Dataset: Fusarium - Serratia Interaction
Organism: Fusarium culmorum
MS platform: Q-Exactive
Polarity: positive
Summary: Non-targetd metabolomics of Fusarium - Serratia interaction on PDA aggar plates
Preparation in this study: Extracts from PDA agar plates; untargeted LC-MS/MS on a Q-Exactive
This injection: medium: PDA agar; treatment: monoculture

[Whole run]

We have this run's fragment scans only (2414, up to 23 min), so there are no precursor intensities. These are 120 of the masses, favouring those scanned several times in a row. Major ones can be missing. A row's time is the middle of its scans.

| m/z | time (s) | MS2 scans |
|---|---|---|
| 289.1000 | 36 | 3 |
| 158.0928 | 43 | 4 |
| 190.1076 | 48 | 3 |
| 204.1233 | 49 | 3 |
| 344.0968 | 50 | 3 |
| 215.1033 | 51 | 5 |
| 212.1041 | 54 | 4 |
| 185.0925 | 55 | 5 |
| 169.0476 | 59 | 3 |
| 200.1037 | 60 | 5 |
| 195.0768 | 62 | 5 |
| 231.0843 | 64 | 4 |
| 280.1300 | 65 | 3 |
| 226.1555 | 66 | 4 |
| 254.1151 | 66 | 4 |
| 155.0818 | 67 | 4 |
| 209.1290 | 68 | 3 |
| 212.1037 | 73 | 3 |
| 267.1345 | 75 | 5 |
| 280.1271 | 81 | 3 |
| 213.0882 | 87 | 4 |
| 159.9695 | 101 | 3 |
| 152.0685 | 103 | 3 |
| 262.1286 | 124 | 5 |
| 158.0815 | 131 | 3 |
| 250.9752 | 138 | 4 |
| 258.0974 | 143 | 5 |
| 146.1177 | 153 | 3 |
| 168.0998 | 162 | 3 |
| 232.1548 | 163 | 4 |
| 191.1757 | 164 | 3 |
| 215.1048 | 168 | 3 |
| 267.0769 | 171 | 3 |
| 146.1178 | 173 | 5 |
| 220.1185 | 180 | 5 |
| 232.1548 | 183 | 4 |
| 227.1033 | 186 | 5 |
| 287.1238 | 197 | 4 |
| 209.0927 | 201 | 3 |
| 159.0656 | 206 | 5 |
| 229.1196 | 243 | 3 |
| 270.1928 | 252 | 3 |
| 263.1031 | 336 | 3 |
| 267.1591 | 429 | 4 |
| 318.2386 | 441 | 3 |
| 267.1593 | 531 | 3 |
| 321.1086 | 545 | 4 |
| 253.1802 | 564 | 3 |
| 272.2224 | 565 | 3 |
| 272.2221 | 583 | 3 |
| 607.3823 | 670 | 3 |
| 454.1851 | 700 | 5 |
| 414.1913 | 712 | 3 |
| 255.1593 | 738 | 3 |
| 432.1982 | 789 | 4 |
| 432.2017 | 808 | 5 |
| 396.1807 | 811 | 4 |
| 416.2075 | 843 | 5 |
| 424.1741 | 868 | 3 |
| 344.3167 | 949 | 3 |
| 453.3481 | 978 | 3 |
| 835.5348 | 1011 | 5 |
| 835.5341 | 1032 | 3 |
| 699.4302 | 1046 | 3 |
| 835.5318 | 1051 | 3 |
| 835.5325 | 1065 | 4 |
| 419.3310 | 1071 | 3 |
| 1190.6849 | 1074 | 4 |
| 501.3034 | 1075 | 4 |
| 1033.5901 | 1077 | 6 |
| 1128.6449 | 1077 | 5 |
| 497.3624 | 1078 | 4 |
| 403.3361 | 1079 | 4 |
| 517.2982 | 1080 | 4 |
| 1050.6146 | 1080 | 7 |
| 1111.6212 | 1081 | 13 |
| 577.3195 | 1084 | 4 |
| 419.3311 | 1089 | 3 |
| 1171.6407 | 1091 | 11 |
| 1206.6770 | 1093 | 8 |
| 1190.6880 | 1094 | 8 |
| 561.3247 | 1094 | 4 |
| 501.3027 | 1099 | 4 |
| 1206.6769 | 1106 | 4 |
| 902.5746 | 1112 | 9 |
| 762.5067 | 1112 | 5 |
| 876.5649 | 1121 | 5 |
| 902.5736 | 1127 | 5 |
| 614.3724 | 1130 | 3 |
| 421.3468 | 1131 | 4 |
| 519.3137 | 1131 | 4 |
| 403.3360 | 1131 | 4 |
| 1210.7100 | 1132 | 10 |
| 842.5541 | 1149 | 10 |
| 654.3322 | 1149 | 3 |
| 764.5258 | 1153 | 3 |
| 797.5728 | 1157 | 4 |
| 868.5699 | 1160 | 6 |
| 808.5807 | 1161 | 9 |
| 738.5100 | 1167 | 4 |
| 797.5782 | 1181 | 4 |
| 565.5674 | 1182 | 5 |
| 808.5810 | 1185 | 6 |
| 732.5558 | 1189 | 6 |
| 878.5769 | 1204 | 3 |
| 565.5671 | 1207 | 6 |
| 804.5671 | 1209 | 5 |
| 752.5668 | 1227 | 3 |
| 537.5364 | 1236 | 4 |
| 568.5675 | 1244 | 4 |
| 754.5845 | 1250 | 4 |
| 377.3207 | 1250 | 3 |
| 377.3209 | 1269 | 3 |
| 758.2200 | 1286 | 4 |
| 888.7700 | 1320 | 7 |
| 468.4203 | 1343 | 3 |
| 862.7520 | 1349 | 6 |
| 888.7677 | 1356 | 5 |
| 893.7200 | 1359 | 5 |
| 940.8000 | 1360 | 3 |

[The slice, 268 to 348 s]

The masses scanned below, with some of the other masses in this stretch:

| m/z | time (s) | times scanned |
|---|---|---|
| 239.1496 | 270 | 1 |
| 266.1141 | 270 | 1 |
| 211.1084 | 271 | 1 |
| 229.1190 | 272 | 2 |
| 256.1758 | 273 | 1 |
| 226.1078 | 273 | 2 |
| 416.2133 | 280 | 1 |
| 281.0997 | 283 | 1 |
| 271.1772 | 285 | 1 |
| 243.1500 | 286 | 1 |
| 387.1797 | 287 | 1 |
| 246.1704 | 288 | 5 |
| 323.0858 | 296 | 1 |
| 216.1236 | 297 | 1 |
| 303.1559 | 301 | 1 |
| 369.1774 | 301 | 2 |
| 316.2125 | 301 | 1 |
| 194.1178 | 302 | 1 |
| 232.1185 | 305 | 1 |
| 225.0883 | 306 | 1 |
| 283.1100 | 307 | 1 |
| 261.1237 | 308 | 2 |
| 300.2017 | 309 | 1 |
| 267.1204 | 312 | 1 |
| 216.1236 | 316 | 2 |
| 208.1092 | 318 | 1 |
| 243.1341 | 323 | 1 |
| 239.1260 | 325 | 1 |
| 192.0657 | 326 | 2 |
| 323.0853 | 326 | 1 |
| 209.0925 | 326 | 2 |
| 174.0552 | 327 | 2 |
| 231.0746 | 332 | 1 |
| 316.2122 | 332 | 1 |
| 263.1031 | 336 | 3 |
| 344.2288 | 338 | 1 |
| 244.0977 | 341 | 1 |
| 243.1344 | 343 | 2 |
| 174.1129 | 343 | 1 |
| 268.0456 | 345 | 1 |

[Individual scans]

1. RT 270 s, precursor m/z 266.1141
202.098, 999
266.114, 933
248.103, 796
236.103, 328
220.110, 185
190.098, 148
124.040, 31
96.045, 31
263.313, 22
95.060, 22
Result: Ion C12H16N3O4+, likely [M+H]+ of C12H15N3O4; structure open. Confidence 0.79.
Assigned peaks:
190.098 C10H12N3O+
202.098 C11H12N3O+
236.103 C11H14N3O3+
248.103 C12H14N3O3+
266.114 C12H16N3O4+ (precursor)

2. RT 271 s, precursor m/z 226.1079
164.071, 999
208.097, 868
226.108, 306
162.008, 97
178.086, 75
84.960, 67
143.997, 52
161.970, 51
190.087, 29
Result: Ion C11H16NO4+, likely [M+H]+ of C11H15NO4; structure open. Confidence 0.98.
Assigned peaks:
164.071 C9H10NO2+
178.086 C10H12NO2+
208.097 C11H14NO3+
226.108 C11H16NO4+ (precursor)

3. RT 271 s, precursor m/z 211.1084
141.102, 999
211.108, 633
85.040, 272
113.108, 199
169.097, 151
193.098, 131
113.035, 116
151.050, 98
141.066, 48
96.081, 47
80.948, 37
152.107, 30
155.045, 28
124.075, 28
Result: Composition C10H15N2O3+; not identified further. Confidence 0.94. Likely class: Carboxylic acids and derivatives.
Assigned peaks:
85.040 C3H5N2O+
96.081 C6H10N+
113.035 C4H5N2O2+
113.108 C6H13N2+
141.066 C6H9N2O2+
141.102 C7H13N2O+
151.050 C7H7N2O2+
169.097 C8H13N2O2+
193.098 C10H13N2O2+
211.108 C10H15N2O3+ (precursor)

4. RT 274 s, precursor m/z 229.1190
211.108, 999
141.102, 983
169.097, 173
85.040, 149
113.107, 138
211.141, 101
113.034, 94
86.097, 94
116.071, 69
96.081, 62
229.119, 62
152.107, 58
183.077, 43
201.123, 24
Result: Ion C10H17N2O4+, likely [M+H]+ of C10H16N2O4; structure open. Confidence 0.96. Likely class: Carboxylic acids and derivatives.
Structure candidates for C10H16N2O4 [M+H]+, most likely first:
CC(C)CC1NC(=O)C(CC(=O)O)NC1=O, p=0.17
2-(5-butan-2-yl-3,6-dioxopiperazin-2-yl)acetic acid, CCC(C)C1NC(=O)C(CC(=O)O)NC1=O (in silico), p=0.04
something else, p=0.79
Assigned peaks:
85.040 C3H5N2O+
86.097 C5H12N+
96.081 C6H10N+
113.034 C4H5N2O2+
113.107 C6H13N2+
116.071 C5H10NO2+
141.102 C7H13N2O+
152.107 C9H14NO+
169.097 C8H13N2O2+
183.077 C8H11N2O3+
211.108 C10H15N2O3+
229.119 C10H17N2O4+ (precursor)

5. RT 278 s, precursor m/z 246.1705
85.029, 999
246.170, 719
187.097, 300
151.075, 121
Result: Composition C12H24NO4+; not identified further. Confidence 0.97.
Assigned peaks:
85.029 C4H5O2+
151.075 C9H11O2+
187.097 C9H15O4+
246.170 C12H24NO4+ (precursor)

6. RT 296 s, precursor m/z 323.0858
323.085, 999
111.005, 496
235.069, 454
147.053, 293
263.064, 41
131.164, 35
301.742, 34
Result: Neutral losses: C6H8O6 to 147.053. Tentative formulas, best first: C12H16N2NaO7+, score 0.30.

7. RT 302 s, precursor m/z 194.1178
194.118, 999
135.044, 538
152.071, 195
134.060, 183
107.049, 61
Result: Composition C11H16NO2+; not identified further. Confidence 1.00.
Structure candidates, most likely first:
isoproterenol, CC(C)NCC(O)c1ccc(O)c(O)c1 as [M+H-H2O]+, p=0.14
2-phenyl-2-(propan-2-ylamino)acetic acid, CC(C)NC(C(=O)O)c1ccccc1 as [M+H]+, p=0.06
(4-carboxyphenyl)methyl-trimethylazanium, C[N+](C)(C)Cc1ccc(C(=O)O)cc1 as [M]+, p=0.05
2-phenyl-2-(propylamino)acetic acid, CCCNC(C(=O)O)c1ccccc1 as [M+H]+, p=0.04
something else, p=0.71
Assigned peaks:
107.049 C7H7O+
134.060 C8H8NO+
135.044 C8H7O2+
152.071 C8H10NO2+
194.118 C11H16NO2+ (precursor)

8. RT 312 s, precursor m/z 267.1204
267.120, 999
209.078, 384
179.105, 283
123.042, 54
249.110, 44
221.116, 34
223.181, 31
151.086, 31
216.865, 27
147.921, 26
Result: Ion C12H20NaO5+, likely [M+Na]+ of C12H20O5; structure open. Confidence 0.89.
Assigned peaks:
123.042 C5H8NaO2+
179.105 C9H16NaO2+
209.078 C9H14NaO4+
221.116 C11H18NaO3+
249.110 C12H18NaO4+
267.120 C12H20NaO5+ (precursor)

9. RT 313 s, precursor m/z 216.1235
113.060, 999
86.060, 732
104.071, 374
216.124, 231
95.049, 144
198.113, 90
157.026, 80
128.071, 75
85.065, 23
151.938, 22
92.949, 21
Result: Ion C10H18NO4+, likely [M+H]+ of C10H17NO4; structure open. Confidence 0.93.
Structure candidates for C10H17NO4 [M+H]+, most likely first:
Fuscoatramide, CC(=CC(=O)NCCCC(=O)O)CCO, p=0.22
CC(=O)CCCC(=O)NCCCC(=O)O (in silico), p=0.05
something else, p=0.73
Assigned peaks:
86.060 C4H8NO+
95.049 C6H7O+
104.071 C4H10NO2+
113.060 C6H9O2+
128.071 C6H10NO2+
198.113 C10H16NO3+
216.124 C10H18NO4+ (precursor)

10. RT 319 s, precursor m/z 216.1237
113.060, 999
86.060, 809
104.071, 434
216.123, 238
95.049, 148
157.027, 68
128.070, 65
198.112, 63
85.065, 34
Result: Ion C10H18NO4+, likely [M+H]+ of C10H17NO4; structure open. Confidence 0.93.
Structure candidates for C10H17NO4 [M+H]+, most likely first:
Fuscoatramide, CC(=CC(=O)NCCCC(=O)O)CCO, p=0.22
CC(=O)CCCC(=O)NCCCC(=O)O (in silico), p=0.05
something else, p=0.73
Assigned peaks:
86.060 C4H8NO+
95.049 C6H7O+
104.071 C4H10NO2+
113.060 C6H9O2+
128.070 C6H10NO2+
198.112 C10H16NO3+
216.123 C10H18NO4+ (precursor)

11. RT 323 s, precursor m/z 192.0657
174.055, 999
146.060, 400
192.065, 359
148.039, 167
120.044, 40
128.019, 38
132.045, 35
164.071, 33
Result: Composition C10H10NO3+; not identified further. Confidence 1.00.
Assigned peaks:
120.044 C7H6NO+
146.060 C9H8NO+
148.039 C8H6NO2+
174.055 C10H8NO2+
192.065 C10H10NO3+ (precursor)

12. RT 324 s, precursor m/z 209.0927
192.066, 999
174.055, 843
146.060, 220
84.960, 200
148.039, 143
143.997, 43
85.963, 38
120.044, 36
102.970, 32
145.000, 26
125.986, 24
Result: Composition C10H13N2O3+; not identified further. Confidence 1.00.
Assigned peaks:
146.060 C9H8NO+
148.039 C8H6NO2+
174.055 C10H8NO2+
192.066 C10H10NO3+

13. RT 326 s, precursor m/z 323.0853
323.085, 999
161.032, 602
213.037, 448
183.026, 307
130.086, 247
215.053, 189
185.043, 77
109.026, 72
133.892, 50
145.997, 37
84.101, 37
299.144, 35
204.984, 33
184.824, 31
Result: Best ion formula, uncertain: C12H16N2NaO7+. Confidence 0.51.
Assigned peaks:
109.026 C4H6NaO2+
130.086 C6H12NO2+
161.032 C6H6N2NaO2+
183.026 C6H8NaO5+
185.043 C6H10NaO5+
213.037 C7H10NaO6+
215.053 C7H12NaO6+
323.085 C12H16N2NaO7+ (precursor)

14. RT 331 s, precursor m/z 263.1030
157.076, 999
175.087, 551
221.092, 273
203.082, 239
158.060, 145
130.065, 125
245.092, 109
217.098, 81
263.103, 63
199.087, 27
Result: Ion C13H15N2O4+, likely [M+H]+ of C13H14N2O4; structure open. Confidence 0.99.
Structure candidates for C13H14N2O4 [M+H]+, most likely first:
CC(=O)N1C(C(=O)O)CC2(O)c3ccccc3NC12, p=0.40
2-acetamido-3-(2-oxo-1,3-dihydroindol-3-yl)propanoic acid, CC(=O)NC(CC1C(=O)Nc2ccccc21)C(=O)O, p=0.16
something else, p=0.44
Assigned peaks:
130.065 C9H8N+
157.076 C10H9N2+
158.060 C10H8NO+
175.087 C10H11N2O+
203.082 C11H11N2O2+
217.098 C12H13N2O2+
221.092 C11H13N2O3+
245.092 C13H13N2O3+
263.103 C13H15N2O4+ (precursor)

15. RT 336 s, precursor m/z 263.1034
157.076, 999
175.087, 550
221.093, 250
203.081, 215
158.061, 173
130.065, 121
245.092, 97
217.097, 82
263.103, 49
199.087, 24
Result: Ion C13H15N2O4+, likely [M+H]+ of C13H14N2O4; structure open. Confidence 0.99.
Structure candidates for C13H14N2O4 [M+H]+, most likely first:
CC(=O)N1C(C(=O)O)CC2(O)c3ccccc3NC12, p=0.40
2-acetamido-3-(2-oxo-1,3-dihydroindol-3-yl)propanoic acid, CC(=O)NC(CC1C(=O)Nc2ccccc21)C(=O)O, p=0.16
something else, p=0.44
Assigned peaks:
130.065 C9H8N+
157.076 C10H9N2+
158.061 C10H8NO+
175.087 C10H11N2O+
203.081 C11H11N2O2+
217.097 C12H13N2O2+
221.093 C11H13N2O3+
245.092 C13H13N2O3+
263.103 C13H15N2O4+ (precursor)

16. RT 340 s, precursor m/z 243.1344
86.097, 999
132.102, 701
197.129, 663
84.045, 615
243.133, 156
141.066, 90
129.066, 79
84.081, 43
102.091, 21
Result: Ion C11H19N2O4+, likely [M+H]+ of C11H18N2O4; structure open. Confidence 0.83.
Structure candidates for C11H18N2O4 [M+H]+, most likely first:
3-(5-butan-2-yl-3,6-dioxopiperazin-2-yl)propanoic acid, CCC(C)C1NC(=O)C(CCC(=O)O)NC1=O, p=0.07
PyroglutamylIsoleucine, CCC(C)C(NC(=O)C1CCC(=O)N1)C(=O)O, p=0.06
Pyroglutamylleucine, CC(C)CC(NC(=O)C1CCC(=O)N1)C(=O)O, p=0.05
something else, p=0.82
Assigned peaks:
84.045 C4H6NO+
84.081 C5H10N+
86.097 C5H12N+
129.066 C5H9N2O2+
132.102 C6H14NO2+
141.066 C6H9N2O2+
197.129 C10H17N2O2+
243.133 C11H19N2O4+ (precursor)

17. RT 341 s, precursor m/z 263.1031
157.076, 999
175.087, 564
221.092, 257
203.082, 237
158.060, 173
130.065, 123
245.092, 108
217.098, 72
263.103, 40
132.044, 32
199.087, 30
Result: Ion C13H15N2O4+, likely [M+H]+ of C13H14N2O4; structure open. Confidence 0.99.
Structure candidates for C13H14N2O4 [M+H]+, most likely first:
CC(=O)N1C(C(=O)O)CC2(O)c3ccccc3NC12, p=0.40
2-acetamido-3-(2-oxo-1,3-dihydroindol-3-yl)propanoic acid, CC(=O)NC(CC1C(=O)Nc2ccccc21)C(=O)O, p=0.16
something else, p=0.44
Assigned peaks:
130.065 C9H8N+
157.076 C10H9N2+
158.060 C10H8NO+
175.087 C10H11N2O+
203.082 C11H11N2O2+
217.098 C12H13N2O2+
221.092 C11H13N2O3+
245.092 C13H13N2O3+
263.103 C13H15N2O4+ (precursor)

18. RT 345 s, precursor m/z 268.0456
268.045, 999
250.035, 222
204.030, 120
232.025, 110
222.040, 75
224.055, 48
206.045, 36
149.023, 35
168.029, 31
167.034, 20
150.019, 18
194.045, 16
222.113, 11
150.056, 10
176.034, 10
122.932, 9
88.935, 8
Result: Ion C11H10NO7+, likely [M+H]+ of C11H9NO7; structure open. Confidence 0.71.
Structure candidates for C11H9NO7 [M+H]+, most likely first:
O=C1NC(C(=O)O)c2oc(C=CCO)c(O)c(=O)c21 (in silico), p=0.07
O=C(O)C=Cc1oc2c(c(=O)c1O)C(=O)NC2CO (in silico), p=0.04
something else, p=0.89
Assigned peaks:
149.023 C8H5O3+
150.019 C7H4NO3+
150.056 C8H8NO2+
167.034 C8H7O4+
168.029 C7H6NO4+
176.034 C9H6NO3+
194.045 C9H8NO4+
204.030 C10H6NO4+
206.045 C10H8NO4+
222.040 C10H8NO5+
224.055 C10H10NO5+
232.025 C11H6NO5+
250.035 C11H8NO6+
268.045 C11H10NO7+ (precursor)

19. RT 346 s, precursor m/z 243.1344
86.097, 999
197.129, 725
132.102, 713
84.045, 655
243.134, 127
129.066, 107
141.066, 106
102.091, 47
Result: Ion C11H19N2O4+, likely [M+H]+ of C11H18N2O4; structure open. Confidence 0.82. Likely class: Carboxylic acids and derivatives.
Structure candidates for C11H18N2O4 [M+H]+, most likely first:
3-(5-butan-2-yl-3,6-dioxopiperazin-2-yl)propanoic acid, CCC(C)C1NC(=O)C(CCC(=O)O)NC1=O, p=0.07
PyroglutamylIsoleucine, CCC(C)C(NC(=O)C1CCC(=O)N1)C(=O)O, p=0.06
Pyroglutamylleucine, CC(C)CC(NC(=O)C1CCC(=O)N1)C(=O)O, p=0.05
something else, p=0.82
Assigned peaks:
84.045 C4H6NO+
86.097 C5H12N+
102.091 C5H12NO+
129.066 C5H9N2O2+
132.102 C6H14NO2+
141.066 C6H9N2O2+
197.129 C10H17N2O2+
243.134 C11H19N2O4+ (precursor)

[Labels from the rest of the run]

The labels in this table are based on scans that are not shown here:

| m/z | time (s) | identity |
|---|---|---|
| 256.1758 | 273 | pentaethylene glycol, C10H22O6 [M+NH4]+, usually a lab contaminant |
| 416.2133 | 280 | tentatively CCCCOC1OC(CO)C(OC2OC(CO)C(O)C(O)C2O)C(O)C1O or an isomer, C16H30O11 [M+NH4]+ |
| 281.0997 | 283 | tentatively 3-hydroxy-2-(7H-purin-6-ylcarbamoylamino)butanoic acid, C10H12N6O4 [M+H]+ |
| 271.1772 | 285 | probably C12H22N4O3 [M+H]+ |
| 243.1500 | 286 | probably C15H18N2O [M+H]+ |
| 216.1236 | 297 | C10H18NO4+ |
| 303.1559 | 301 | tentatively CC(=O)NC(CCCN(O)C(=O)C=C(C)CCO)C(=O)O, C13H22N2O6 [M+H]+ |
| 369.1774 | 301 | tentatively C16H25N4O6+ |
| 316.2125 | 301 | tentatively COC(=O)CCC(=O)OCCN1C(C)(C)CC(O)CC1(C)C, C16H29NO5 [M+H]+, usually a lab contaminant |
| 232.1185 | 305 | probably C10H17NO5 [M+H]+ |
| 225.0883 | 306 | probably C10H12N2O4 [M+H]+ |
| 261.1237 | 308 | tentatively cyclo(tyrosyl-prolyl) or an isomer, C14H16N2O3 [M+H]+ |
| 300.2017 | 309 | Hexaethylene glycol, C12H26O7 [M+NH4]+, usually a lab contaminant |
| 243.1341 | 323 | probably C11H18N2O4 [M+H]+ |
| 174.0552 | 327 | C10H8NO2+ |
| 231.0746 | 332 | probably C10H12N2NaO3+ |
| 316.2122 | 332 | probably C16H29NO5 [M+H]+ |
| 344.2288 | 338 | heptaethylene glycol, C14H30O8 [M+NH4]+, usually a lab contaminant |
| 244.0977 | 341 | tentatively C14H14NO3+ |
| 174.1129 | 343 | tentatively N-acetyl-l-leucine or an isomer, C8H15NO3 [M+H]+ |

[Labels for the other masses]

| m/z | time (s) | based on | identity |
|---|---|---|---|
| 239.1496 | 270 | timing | probably [M+H]+ of the molecule that gives 256.1758 (pentaethylene glycol), usually a lab contaminant |
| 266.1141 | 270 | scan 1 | probably C12H15N3O4 [M+H]+ |
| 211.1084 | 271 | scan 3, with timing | probably [M+H-H2O]+ of the molecule that gives 229.1190 (C10H16N2O4) |
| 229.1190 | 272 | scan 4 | probably C10H16N2O4 [M+H]+ |
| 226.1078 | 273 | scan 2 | probably C11H15NO4 [M+H]+ |
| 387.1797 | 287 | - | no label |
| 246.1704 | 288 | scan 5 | C12H24NO4+ |
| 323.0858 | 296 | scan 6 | no label |
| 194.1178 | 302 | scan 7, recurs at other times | C11H16NO2+ (perhaps background, or a peak's tail) |
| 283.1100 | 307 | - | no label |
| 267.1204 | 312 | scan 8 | probably C12H20O5 [M+Na]+ |
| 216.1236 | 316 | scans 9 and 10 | probably C10H17NO4 [M+H]+ |
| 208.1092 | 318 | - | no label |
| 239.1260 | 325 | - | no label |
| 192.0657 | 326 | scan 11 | C10H10NO3+ |
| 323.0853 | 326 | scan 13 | tentatively C12H16N2NaO7+ |
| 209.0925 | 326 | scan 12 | C10H13N2O3+ |
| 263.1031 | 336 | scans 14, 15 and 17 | probably C13H14N2O4 [M+H]+ |
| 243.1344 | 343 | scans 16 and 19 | probably C11H18N2O4 [M+H]+ |
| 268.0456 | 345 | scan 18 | probably C11H9NO7 [M+H]+ |

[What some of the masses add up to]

- At 272 s, 2 masses probably come from one molecule, C10H16N2O4: 229.1190 [M+H]+ and 211.1084 [M+H-H2O]+.
- At 273 s, 2 masses probably come from one molecule, pentaethylene glycol (C10H22O6), usually a lab contaminant: 256.1758 [M+NH4]+ and 239.1496 [M+H]+.